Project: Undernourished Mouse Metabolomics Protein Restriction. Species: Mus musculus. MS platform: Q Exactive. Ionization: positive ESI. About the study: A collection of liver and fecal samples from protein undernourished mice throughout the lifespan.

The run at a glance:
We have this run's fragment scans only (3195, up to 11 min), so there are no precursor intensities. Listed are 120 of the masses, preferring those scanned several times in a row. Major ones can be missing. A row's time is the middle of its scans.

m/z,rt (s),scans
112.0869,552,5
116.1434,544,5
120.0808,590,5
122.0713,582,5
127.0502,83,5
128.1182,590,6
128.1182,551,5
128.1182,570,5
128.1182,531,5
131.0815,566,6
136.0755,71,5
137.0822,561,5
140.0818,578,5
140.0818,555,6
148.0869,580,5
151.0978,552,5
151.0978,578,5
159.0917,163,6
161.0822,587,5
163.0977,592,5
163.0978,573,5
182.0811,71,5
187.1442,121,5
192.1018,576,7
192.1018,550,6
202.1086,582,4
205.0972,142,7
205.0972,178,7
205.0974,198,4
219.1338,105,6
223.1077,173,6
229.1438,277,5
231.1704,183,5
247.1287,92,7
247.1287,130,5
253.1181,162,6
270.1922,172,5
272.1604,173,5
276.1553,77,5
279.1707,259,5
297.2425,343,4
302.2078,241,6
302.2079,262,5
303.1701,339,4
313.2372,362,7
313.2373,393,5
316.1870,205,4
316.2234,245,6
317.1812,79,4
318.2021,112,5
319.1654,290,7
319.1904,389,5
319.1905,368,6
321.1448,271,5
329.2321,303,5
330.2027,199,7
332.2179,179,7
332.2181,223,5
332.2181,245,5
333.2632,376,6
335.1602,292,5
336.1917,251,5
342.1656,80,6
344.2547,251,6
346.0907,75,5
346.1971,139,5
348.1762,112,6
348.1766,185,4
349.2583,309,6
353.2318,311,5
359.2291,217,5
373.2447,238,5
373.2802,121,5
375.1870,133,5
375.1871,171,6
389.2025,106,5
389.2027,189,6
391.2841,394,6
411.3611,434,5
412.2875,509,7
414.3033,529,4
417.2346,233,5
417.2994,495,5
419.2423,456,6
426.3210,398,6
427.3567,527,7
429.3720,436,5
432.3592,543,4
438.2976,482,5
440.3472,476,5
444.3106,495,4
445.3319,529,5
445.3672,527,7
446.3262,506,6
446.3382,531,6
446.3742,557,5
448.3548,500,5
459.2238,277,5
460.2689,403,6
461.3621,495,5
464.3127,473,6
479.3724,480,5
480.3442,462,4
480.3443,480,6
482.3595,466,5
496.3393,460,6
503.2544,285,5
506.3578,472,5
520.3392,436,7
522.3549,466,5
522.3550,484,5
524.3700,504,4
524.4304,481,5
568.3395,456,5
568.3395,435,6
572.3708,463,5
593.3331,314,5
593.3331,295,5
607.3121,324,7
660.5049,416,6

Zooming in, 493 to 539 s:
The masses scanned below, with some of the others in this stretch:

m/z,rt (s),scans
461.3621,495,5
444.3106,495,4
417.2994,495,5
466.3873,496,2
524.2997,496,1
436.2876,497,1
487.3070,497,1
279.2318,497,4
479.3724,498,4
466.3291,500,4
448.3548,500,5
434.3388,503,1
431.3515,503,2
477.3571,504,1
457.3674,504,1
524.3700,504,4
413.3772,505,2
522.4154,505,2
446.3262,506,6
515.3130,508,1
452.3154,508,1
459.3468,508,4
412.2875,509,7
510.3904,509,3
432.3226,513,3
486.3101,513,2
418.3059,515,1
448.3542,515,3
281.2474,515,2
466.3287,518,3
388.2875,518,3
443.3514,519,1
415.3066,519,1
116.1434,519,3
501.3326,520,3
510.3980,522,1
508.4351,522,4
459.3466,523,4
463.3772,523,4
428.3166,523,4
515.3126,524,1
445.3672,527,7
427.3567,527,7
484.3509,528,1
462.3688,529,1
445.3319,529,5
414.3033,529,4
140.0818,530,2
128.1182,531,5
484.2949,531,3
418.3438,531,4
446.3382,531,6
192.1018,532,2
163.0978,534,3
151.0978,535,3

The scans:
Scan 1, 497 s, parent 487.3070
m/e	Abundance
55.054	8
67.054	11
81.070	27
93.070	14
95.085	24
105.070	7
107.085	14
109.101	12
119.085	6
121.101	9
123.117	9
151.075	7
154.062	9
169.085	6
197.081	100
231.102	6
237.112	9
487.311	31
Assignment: Ion formula C29H43O6+; adduct and structure open. Estimated probability 0.99.

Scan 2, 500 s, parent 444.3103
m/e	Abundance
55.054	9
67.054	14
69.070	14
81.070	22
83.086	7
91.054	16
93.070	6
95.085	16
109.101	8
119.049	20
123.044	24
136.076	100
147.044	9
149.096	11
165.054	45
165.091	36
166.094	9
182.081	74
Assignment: C27H41NO4, seen as [M+H]+: FA 18:2 amide of tyrosine. Double-bond position and branching are not determined.

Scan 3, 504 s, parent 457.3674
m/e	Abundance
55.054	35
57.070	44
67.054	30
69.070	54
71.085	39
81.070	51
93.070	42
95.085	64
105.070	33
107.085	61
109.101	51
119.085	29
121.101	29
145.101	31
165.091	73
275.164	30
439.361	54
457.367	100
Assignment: Ion formula C30H49O3+; adduct and structure open. Estimated probability 1.00.

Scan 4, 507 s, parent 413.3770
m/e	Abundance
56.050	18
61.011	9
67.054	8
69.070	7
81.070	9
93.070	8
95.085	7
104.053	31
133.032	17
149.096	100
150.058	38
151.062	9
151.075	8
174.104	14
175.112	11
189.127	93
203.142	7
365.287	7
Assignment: Ion formula C29H49O+; adduct and structure open. Estimated probability 0.94.

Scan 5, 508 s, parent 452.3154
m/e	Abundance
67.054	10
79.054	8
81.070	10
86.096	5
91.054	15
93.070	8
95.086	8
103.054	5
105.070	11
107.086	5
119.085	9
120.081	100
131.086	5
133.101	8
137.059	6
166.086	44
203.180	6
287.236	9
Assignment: C29H42NO3+; most likely C29H41NO3 as [M+H]+. No structure assigned. Estimated probability 0.99.

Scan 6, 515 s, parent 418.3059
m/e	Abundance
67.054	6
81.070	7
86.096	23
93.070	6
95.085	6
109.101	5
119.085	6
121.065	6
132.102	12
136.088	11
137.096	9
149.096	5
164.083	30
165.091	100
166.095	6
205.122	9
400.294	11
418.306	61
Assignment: Level 4: C24H39N3O3 | [M+H]+.

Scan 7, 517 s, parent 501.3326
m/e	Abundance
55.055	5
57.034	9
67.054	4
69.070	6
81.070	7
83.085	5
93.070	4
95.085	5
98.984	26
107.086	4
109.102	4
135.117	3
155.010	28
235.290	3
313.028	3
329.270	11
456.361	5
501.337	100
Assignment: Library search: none. No formula scored well. Low-mass fragments fit 95.085 C7H11+, 83.085 C6H11+, 81.070 C6H9+, 69.070 C5H9+, 57.034 C3H5O+.

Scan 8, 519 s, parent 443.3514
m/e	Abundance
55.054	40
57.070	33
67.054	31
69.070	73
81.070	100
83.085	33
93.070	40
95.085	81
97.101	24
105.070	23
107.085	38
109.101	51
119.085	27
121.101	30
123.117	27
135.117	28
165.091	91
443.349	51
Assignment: Level 3: related to the [M+H]+ ion of ergocalciferol, C=C1CCC(O)CC1=CC=C1CCCC2(C)C1CCC2C(C)C=CC(C)C(C)C, with +CH2O2 (+46.0055 Da). Formula C29H46O3, [M+H]+. The link is tentative.

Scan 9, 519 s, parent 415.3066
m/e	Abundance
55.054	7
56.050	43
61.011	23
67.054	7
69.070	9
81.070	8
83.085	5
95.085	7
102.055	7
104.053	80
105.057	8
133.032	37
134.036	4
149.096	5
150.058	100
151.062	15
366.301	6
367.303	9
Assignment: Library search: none. No formula scored well. Low-mass fragments fit 102.055 C4H8NO2+, 81.070 C6H9+, 69.070 C5H9+, 56.050 C3H6N+, 55.054 C4H7+.

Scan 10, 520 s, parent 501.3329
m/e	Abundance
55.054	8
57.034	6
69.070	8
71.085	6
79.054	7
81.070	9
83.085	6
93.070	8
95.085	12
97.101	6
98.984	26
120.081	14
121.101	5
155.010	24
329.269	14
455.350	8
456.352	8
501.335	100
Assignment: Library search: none. No formula scored well. Low-mass fragments fit 120.081 C8H10N+, 95.085 C7H11+, 93.070 C7H9+, 81.070 C6H9+, 55.054 C4H7+. Often a marker: 120.081 (phenylalanine immonium); isomers are possible.

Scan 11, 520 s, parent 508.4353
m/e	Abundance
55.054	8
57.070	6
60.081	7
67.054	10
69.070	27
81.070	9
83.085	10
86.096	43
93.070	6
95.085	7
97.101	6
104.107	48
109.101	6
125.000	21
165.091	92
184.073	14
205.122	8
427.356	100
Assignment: Ion formula probably C31H58NO4+. Estimated probability 0.55.

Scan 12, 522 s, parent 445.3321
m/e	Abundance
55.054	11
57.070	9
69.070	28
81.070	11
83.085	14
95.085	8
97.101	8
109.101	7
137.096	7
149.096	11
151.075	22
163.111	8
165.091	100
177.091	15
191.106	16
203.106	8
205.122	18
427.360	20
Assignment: Ion formula probably C28H45O4+. This scan alone may not settle the call. Estimated probability 0.68.

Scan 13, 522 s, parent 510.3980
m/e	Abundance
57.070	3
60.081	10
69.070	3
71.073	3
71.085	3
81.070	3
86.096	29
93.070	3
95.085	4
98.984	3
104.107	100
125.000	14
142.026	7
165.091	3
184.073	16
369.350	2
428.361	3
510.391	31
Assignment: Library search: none. No formula scored well. Low-mass fragments fit 104.107 C5H14NO+, 86.096 C5H12N+, 60.081 C3H10N+. Often a marker: 104.107 (choline); isomers are possible.

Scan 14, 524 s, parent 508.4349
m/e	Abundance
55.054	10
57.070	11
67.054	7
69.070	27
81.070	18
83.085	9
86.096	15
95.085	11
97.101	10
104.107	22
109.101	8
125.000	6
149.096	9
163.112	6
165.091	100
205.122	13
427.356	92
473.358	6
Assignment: Fragments: 427.356 C29H47O2+, 165.091 C10H13O2+, 81.070 C6H9+, 69.070 C5H9+. Ion formula probably C31H58NO4+. Estimated probability 0.55.

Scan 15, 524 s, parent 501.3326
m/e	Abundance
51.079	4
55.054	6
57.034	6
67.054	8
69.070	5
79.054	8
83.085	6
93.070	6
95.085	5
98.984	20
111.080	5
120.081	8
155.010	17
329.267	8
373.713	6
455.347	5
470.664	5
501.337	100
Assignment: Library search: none. No formula scored well. Low-mass fragments fit 120.081 C8H10N+, 83.085 C6H11+, 79.054 C6H7+, 67.054 C5H7+, 57.034 C3H5O+. Often a marker: 120.081 (phenylalanine immonium); isomers are possible.

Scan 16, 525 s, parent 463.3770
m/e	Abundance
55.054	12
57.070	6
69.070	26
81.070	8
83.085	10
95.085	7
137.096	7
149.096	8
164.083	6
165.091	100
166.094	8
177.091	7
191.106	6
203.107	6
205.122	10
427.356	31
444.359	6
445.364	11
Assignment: Assigned ions: 427.356 C29H47O2+, 165.091 C10H13O2+. Ion formula C29H51O4+; adduct and structure open. Estimated probability 1.00.

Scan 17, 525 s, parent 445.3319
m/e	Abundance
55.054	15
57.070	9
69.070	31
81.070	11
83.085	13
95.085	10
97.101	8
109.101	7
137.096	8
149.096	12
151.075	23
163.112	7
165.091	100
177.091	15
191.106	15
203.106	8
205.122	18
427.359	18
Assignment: Ion formula probably C28H45O4+. This scan alone may not settle the call. Estimated probability 0.87.

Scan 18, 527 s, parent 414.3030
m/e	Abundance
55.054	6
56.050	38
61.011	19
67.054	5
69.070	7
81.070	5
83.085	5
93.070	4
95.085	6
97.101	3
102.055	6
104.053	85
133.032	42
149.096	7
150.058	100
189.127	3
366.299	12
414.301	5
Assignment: Probably FA 18:1 amide of methionine, C23H43NO3S, as [M+H]+. Estimated probability 0.77.

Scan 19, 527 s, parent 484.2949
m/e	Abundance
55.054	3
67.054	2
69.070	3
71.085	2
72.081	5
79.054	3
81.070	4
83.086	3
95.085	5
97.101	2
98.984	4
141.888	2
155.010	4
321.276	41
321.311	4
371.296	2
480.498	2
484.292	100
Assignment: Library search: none. No formula scored well. Low-mass fragments fit 95.085 C7H11+, 83.086 C6H11+, 81.070 C6H9+, 79.054 C6H7+, 72.081 C4H10N+.

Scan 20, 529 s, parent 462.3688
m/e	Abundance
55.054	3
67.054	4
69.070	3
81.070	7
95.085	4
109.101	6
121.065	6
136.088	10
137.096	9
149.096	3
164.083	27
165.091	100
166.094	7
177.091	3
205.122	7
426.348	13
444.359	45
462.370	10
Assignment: Best formula C27H47N3O3 as [M+H]+; not identified further.

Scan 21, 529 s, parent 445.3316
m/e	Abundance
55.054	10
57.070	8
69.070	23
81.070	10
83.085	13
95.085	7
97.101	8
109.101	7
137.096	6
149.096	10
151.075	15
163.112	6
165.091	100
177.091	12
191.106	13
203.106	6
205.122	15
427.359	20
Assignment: Ion formula probably C28H45O4+. This scan alone may not settle the call. Estimated probability 0.88.

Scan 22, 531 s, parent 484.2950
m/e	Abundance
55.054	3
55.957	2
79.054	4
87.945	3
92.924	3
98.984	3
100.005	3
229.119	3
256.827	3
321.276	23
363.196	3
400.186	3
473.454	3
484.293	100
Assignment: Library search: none. No formula scored well. Low-mass fragments fit 79.054 C6H7+, 55.054 C4H7+.

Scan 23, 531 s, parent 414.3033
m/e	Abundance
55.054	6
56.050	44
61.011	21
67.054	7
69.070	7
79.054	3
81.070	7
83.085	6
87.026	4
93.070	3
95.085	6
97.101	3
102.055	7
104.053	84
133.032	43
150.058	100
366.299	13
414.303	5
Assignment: Fragment formulas: 150.058 C5H12NO2S+, 104.053 C4H10NS+, 56.050 C3H6N+. Probably FA 18:1 amide of methionine, C23H43NO3S, as [M+H]+. Estimated probability 0.77.

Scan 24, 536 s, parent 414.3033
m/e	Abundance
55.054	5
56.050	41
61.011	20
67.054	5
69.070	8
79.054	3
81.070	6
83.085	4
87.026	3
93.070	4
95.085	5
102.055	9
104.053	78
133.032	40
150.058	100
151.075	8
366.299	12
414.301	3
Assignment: Probably FA 18:1 amide of methionine, C23H43NO3S, as [M+H]+. Estimated probability 0.77.

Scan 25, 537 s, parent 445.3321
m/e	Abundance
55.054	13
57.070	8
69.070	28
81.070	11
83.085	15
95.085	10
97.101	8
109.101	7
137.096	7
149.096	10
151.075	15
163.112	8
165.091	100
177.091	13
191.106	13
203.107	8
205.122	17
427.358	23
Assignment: Ion formula probably C28H45O4+. This scan alone may not settle the call. Estimated probability 0.89.

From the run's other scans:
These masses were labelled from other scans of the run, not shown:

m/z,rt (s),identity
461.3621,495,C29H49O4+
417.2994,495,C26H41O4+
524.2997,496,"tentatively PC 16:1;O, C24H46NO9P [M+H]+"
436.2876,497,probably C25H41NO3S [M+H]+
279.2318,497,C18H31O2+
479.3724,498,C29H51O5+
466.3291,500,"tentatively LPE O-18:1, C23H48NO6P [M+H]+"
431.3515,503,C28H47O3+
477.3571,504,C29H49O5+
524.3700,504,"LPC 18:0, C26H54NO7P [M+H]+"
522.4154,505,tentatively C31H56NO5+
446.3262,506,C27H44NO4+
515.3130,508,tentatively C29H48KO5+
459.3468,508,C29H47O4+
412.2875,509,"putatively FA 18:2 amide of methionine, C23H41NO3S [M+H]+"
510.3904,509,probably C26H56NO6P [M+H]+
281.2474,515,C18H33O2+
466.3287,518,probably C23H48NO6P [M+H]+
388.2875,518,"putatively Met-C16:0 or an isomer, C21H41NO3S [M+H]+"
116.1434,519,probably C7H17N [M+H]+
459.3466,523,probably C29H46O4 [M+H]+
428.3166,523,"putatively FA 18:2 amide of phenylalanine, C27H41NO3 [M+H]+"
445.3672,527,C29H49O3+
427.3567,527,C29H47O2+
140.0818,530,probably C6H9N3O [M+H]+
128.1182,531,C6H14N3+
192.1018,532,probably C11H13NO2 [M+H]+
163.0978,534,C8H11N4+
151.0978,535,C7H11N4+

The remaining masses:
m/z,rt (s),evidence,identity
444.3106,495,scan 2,"putatively FA 18:2 amide of tyrosine, C27H41NO4 [M+H]+"
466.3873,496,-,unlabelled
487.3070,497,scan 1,C29H43O6+
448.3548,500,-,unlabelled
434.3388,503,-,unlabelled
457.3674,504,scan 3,C30H49O3+
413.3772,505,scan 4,C29H49O+
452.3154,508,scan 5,probably C29H41NO3 [M+H]+
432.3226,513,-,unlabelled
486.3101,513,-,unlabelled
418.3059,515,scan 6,probably C24H39N3O3 [M+H]+
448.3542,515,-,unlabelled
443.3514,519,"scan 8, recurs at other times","probably C29H46O3 [M+H]+ (perhaps background, or a peak's tail)"
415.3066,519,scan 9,unlabelled
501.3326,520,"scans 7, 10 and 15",unlabelled
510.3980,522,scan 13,unlabelled
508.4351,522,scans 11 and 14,tentatively C31H58NO4+
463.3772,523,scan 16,C29H51O4+
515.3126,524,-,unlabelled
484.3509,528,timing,probably [M+Na]+ of the molecule that gives 462.3688 (C27H47N3O3)
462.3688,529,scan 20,probably C27H47N3O3 [M+H]+
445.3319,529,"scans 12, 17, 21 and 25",tentatively C28H45O4+
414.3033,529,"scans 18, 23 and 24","likely FA 18:1 amide of methionine, C23H43NO3S [M+H]+"
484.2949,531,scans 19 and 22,unlabelled
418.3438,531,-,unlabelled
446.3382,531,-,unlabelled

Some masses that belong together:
- At 529 s, 2 masses probably come from one molecule, C27H47N3O3: 462.3688 [M+H]+ and 484.3509 [M+Na]+.